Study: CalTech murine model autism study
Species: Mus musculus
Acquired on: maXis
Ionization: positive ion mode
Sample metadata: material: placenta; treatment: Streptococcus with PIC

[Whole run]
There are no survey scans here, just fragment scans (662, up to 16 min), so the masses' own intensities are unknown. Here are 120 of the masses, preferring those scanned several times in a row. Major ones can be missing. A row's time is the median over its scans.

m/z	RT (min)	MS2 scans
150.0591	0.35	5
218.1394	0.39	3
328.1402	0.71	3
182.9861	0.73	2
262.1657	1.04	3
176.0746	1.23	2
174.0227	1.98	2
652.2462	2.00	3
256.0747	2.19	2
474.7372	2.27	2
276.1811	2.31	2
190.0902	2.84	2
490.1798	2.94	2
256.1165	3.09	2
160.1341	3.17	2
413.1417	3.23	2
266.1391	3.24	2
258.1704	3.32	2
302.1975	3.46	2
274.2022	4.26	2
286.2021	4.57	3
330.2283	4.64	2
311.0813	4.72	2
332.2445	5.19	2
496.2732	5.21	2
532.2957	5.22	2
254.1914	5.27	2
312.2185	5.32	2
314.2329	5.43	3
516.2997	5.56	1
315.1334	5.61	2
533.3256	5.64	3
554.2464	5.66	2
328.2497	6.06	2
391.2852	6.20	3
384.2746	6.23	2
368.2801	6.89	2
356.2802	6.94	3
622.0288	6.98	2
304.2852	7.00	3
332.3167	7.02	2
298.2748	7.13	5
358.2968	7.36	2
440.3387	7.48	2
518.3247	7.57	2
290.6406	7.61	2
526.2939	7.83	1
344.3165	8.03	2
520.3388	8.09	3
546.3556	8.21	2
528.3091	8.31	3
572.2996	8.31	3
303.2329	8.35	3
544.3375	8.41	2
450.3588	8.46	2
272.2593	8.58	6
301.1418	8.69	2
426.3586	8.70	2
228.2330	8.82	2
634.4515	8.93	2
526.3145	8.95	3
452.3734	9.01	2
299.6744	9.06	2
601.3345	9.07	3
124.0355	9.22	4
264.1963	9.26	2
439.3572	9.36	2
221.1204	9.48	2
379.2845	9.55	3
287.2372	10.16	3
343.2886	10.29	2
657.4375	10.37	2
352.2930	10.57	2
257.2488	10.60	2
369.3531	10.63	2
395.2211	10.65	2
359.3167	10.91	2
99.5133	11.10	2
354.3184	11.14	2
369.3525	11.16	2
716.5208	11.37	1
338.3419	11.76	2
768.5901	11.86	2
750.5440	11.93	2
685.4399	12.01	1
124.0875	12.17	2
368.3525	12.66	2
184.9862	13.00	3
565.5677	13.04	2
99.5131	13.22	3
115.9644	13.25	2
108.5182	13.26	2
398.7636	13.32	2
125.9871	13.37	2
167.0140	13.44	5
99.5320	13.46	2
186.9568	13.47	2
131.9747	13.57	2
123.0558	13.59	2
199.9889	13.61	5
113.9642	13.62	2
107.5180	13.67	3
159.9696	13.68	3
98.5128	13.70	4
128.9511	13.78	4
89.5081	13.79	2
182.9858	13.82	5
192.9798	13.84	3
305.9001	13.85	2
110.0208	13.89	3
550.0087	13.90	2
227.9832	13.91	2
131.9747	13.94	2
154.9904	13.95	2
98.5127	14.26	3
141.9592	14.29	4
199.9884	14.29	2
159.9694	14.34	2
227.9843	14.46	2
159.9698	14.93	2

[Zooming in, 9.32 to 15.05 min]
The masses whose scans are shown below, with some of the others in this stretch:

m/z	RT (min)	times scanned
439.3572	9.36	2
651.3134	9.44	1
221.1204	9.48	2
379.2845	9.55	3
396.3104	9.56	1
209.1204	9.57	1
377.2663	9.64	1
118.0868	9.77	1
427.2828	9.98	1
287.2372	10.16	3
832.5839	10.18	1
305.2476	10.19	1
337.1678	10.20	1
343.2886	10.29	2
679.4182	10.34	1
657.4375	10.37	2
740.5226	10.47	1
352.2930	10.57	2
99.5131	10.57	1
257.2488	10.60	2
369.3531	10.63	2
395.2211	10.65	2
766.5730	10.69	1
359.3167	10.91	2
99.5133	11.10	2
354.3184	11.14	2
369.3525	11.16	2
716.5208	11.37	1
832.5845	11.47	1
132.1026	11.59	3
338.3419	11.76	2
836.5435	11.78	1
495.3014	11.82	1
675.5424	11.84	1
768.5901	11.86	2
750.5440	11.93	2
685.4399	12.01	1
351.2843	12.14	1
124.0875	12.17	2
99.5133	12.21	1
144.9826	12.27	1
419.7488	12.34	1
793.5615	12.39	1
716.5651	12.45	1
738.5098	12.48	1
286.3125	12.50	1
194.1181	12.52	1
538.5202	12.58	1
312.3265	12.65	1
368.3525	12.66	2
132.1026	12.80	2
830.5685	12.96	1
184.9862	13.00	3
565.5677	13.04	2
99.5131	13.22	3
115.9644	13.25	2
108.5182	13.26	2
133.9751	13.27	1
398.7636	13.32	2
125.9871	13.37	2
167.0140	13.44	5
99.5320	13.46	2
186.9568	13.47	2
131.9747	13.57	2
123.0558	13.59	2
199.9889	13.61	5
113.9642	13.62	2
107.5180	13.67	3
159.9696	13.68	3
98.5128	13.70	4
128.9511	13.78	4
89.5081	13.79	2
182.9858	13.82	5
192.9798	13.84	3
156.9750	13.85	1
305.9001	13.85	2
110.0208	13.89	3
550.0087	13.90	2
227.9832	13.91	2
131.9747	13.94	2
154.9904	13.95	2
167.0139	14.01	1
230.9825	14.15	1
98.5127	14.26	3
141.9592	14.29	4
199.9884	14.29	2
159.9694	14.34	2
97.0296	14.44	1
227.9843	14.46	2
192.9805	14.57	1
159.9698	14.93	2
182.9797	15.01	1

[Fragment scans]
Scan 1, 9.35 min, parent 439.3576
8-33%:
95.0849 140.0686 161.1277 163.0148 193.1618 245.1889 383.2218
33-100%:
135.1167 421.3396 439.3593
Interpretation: Best ion formula, uncertain: C30H47O2+. Some main peaks are unassigned, so the spectrum may be mixed.

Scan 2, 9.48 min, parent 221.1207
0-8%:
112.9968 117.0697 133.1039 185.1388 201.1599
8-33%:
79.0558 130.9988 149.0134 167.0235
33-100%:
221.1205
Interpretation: No confident formula. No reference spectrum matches.

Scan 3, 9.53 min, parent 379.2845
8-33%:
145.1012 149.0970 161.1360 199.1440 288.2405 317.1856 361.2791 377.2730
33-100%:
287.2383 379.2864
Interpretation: Composition C23H39O4+; not identified further.

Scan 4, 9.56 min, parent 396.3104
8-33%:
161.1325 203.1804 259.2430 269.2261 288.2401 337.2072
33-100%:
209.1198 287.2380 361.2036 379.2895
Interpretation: Best ion formula, uncertain: C23H42NO4+. Some main peaks are unassigned, so the spectrum may be mixed.

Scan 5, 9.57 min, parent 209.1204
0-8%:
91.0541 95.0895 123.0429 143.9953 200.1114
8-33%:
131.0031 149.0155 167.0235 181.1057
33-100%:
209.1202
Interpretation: No confident formula. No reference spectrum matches.

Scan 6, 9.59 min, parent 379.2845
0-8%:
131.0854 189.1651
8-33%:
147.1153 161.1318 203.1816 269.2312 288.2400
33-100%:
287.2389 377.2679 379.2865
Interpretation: Best ion formula, uncertain: C23H39O4+. This scan alone may not settle the call.

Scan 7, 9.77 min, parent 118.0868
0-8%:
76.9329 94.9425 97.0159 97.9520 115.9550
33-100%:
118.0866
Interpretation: Best ion formula, uncertain: C5H12NO2+.

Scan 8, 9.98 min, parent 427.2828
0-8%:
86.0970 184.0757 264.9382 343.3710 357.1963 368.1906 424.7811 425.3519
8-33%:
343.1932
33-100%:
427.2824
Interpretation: Small ions: 86.0970 C5H12N+. No confident formula. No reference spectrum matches.

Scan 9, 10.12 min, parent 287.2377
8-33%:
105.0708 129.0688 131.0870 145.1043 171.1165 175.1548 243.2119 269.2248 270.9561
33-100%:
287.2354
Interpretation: Small ions: 105.0708 C8H9+. No confident formula. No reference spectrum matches.

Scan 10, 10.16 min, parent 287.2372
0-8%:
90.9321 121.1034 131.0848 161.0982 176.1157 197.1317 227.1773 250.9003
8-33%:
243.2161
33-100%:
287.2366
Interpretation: Best ion formula, uncertain: C20H31O+. This scan alone may not settle the call.

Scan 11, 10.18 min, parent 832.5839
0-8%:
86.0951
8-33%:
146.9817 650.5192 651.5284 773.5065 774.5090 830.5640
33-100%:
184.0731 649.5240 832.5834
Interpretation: Best ion formula, uncertain: C46H84NNaO8P+. Class: Glycerophospholipids.
Peaks:
  832.5834: C46H84NNaO8P+ precursor
  774.5090: C42H74NNaO8P+ (C4H10 lost)
  649.5240: C43H69O4+
  146.9817: C2H5NaO4P+

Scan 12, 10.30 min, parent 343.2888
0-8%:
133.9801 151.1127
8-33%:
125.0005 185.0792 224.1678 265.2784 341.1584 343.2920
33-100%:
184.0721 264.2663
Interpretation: No confident formula. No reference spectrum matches.

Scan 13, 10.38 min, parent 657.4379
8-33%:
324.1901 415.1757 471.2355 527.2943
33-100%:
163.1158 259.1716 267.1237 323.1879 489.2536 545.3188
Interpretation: No confident formula. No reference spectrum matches.

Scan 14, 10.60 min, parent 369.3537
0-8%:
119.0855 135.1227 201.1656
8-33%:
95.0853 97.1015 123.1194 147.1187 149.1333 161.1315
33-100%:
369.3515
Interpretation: Composition C27H45+; not identified further. This scan alone may not settle the call.

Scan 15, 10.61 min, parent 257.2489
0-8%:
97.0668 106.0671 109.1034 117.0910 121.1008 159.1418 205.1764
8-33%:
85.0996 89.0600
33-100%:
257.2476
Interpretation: Likely formula C16H32O2 ([M+H]+, ion C16H33O2+).

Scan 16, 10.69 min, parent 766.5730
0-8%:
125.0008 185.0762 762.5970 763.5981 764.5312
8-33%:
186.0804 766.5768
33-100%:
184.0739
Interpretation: [M+H]+ of PC O-36:5, C44H80NO7P (rule-based lipid annotation). Only the total of carbons and double bonds is known.
Peaks:
  766.5768: C44H81NO7P+ precursor
  184.0739: C5H15NO4P+
  125.0008: C2H6O4P+

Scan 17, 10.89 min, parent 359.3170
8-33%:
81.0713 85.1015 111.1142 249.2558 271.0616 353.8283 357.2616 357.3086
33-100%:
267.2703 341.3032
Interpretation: A weak lead: MG 18:0, C21H42O4, [M+H]+.
Peaks:
  267.2703: C18H35O+ (C3H8O3 lost)
  85.1015: C6H13+

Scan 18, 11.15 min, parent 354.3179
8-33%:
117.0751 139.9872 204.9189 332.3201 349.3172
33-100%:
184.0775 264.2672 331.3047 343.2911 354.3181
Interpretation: No confident formula. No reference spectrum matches.

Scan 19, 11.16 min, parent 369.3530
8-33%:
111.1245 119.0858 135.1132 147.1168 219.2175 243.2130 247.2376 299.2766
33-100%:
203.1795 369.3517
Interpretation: Best ion formula, uncertain: C27H45+.

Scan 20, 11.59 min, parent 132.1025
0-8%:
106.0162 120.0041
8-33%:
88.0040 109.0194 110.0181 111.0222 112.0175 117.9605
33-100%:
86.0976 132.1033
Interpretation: Likely formula C6H13NO2 ([M+H]+, ion C6H14NO2+). Class: Carboxylic acids and derivatives.
Peaks:
  132.1033: C6H14NO2+ precursor
  86.0976: C5H12N+ (CH2O2 lost)
Possible structures for C6H13NO2 [M+H]+ (probability):
  15% Leucine, CC(C)CC(N)C(=O)O
  4% Isoleucine, CCC(C)C(N)C(=O)O
  81% other

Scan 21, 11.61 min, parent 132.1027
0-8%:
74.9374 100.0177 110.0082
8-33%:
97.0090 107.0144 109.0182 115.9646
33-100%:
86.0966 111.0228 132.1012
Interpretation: Tentatively Leucine, CC(C)CC(N)C(=O)O or a related isomer (C6H13NO2, [M+H]+). Class: Carboxylic acids and derivatives. This scan alone may not settle the call.
Peaks:
  132.1012: C6H14NO2+ precursor
  86.0966: C5H12N+ (CH2O2 lost)

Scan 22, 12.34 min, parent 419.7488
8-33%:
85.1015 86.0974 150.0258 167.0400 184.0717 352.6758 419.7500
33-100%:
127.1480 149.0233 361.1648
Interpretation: Small ions: 127.1480 C9H19+, 86.0974 C5H12N+, 85.1015 C6H13+. No confident formula. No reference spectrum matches.

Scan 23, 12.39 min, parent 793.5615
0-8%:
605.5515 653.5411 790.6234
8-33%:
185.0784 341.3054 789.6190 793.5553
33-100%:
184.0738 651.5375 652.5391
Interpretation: Best ion formula, uncertain: C45H79NO8P+. What was isolated is the M+1 isotope of that ion.

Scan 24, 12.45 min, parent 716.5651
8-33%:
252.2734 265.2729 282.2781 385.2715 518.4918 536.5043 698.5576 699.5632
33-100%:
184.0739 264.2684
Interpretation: Losses from the precursor: H2O to 698.5576, C6H12O6 to 536.5043. No confident formula. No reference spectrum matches.

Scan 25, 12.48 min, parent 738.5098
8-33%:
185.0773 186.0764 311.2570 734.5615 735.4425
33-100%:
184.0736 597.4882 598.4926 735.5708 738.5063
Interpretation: Composition C41H73NO8P+; not identified further.

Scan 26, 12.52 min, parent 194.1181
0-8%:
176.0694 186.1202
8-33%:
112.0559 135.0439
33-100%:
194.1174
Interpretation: Composition C11H16NO2+; not identified further.

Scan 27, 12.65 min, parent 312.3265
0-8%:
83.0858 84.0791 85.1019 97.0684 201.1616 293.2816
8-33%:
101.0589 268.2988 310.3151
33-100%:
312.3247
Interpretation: Small ions: 85.1019 C6H13+, 83.0858 C6H11+. No confident formula. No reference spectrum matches.

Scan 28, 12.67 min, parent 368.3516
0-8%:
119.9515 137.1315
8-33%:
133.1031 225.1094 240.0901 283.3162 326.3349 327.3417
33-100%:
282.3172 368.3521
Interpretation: Candidate ion formulas, none certain: C23H46NO2+ 0.13. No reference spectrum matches.

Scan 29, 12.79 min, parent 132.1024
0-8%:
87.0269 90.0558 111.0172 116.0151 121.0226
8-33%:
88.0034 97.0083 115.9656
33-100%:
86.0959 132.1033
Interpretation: Tentatively Leucine, CC(C)CC(N)C(=O)O or a related isomer (C6H13NO2, [M+H]+). Class: Carboxylic acids and derivatives.
Peaks:
  132.1033: C6H14NO2+ precursor
  90.0558: C3H8NO2+ (C3H6 lost)
  86.0959: C5H12N+ (CH2O2 lost)

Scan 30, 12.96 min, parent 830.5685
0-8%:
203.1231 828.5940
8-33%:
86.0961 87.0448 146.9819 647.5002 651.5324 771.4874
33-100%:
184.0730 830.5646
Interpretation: Likely formula C48H80NO8P ([M+H]+, ion C48H81NO8P+). Class: Glycerophospholipids.
Peaks:
  830.5646: C48H81NO8P+ precursor
  184.0730: C5H15NO4P+
  87.0448: C4H7O2+
  86.0961: C5H12N+

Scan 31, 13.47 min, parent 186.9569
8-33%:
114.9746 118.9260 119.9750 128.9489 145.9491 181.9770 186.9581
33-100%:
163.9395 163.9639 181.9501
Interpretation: Reads as inorganic or metal-containing ion.

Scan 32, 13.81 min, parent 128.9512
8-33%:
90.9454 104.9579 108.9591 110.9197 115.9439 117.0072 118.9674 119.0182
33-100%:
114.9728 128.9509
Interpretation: Reads as inorganic or metal-containing ion.

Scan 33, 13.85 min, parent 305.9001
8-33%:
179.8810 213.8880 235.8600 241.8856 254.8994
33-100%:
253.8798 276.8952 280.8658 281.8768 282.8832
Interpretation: Reads as inorganic or metal-containing ion.

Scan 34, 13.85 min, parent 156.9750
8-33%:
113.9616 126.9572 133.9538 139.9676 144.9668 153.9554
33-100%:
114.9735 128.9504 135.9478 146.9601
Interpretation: Reads as inorganic or metal-containing ion.

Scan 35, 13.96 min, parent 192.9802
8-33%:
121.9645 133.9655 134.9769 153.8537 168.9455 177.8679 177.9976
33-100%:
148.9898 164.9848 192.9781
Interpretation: Reads as inorganic or metal-containing ion.

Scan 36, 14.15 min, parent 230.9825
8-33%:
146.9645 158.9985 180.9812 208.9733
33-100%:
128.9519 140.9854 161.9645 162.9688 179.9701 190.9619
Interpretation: Reads as inorganic or metal-containing ion.

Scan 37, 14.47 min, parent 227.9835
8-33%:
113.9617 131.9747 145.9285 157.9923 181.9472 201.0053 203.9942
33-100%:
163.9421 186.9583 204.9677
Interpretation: Reads as inorganic or metal-containing ion.

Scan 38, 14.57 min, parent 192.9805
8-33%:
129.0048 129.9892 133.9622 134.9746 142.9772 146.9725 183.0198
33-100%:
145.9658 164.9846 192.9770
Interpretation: Reads as inorganic or metal-containing ion.

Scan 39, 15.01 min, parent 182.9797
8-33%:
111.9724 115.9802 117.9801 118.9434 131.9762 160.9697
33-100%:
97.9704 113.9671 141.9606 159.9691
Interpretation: Reads as inorganic or metal-containing ion.

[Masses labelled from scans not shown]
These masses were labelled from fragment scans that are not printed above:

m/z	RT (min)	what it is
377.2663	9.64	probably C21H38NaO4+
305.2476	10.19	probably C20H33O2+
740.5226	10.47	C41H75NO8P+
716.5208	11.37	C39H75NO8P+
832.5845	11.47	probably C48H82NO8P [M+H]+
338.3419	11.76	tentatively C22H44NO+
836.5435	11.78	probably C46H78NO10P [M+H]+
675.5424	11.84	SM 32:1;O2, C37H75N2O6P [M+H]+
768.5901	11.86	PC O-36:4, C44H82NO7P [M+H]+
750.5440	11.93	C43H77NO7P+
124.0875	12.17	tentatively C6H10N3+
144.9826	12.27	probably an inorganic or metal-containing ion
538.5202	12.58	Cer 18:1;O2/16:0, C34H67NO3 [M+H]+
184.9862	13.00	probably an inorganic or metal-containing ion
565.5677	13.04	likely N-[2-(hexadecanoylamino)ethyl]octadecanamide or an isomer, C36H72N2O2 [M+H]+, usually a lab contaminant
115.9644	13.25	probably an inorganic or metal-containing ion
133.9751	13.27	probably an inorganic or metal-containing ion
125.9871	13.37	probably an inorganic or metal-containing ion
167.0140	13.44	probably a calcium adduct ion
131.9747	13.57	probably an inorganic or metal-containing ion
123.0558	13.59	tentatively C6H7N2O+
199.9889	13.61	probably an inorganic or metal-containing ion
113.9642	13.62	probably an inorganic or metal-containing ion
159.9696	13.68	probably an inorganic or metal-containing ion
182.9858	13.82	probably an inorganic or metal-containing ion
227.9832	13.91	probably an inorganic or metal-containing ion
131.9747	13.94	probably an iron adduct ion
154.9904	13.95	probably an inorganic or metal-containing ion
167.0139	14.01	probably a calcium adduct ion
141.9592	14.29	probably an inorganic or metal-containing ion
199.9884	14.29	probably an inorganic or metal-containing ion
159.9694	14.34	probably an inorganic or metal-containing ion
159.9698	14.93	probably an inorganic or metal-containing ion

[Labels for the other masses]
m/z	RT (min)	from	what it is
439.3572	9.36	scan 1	tentatively C30H47O2+ (the spectrum may be mixed)
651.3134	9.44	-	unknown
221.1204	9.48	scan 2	unknown
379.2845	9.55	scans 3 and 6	probably C23H39O4+
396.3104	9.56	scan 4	tentatively C23H42NO4+ (the spectrum may be mixed)
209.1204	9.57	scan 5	unknown
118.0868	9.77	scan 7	tentatively C5H12NO2+
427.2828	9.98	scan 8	unknown
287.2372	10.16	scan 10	tentatively C20H31O+
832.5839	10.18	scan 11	tentatively C46H84NNaO8P+
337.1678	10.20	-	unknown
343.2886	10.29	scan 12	unknown
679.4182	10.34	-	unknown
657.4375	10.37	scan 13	unknown
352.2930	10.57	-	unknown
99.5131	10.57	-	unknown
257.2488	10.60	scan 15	probably C16H32O2 [M+H]+
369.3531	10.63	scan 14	probably C27H45+
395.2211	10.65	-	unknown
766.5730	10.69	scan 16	PC O-36:5, C44H80NO7P [M+H]+
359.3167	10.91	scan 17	tentatively MG 18:0, C21H42O4 [M+H]+
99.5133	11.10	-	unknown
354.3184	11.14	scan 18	unknown
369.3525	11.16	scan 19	tentatively C27H45+
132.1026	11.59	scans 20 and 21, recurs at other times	tentatively Leucine or an isomer, C6H13NO2 [M+H]+ (perhaps background, or a peak's tail)
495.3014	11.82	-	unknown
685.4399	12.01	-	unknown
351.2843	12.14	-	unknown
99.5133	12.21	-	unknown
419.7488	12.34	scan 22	unknown
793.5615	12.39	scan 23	perhaps an isotope peak of C45H79NO8P+
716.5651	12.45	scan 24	unknown
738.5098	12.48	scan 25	probably C41H73NO8P+
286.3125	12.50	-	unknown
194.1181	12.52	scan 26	probably C11H16NO2+
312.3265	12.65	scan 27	unknown
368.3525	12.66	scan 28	unknown
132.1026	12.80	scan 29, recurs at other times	tentatively Leucine or an isomer, C6H13NO2 [M+H]+ (perhaps background, or a peak's tail)
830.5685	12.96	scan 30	probably C48H80NO8P [M+H]+
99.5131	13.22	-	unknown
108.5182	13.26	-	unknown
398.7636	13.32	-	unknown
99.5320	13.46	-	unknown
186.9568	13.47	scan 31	probably an inorganic or metal-containing ion
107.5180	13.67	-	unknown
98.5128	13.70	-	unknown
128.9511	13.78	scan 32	probably an inorganic or metal-containing ion
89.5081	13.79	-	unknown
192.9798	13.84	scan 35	probably an inorganic or metal-containing ion
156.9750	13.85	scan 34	probably an inorganic or metal-containing ion
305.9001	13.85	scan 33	probably an inorganic or metal-containing ion
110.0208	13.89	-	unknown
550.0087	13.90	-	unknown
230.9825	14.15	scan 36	probably an inorganic or metal-containing ion
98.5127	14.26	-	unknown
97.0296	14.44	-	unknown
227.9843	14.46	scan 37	probably an inorganic or metal-containing ion
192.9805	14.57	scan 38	probably an inorganic or metal-containing ion
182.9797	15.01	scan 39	probably an inorganic or metal-containing ion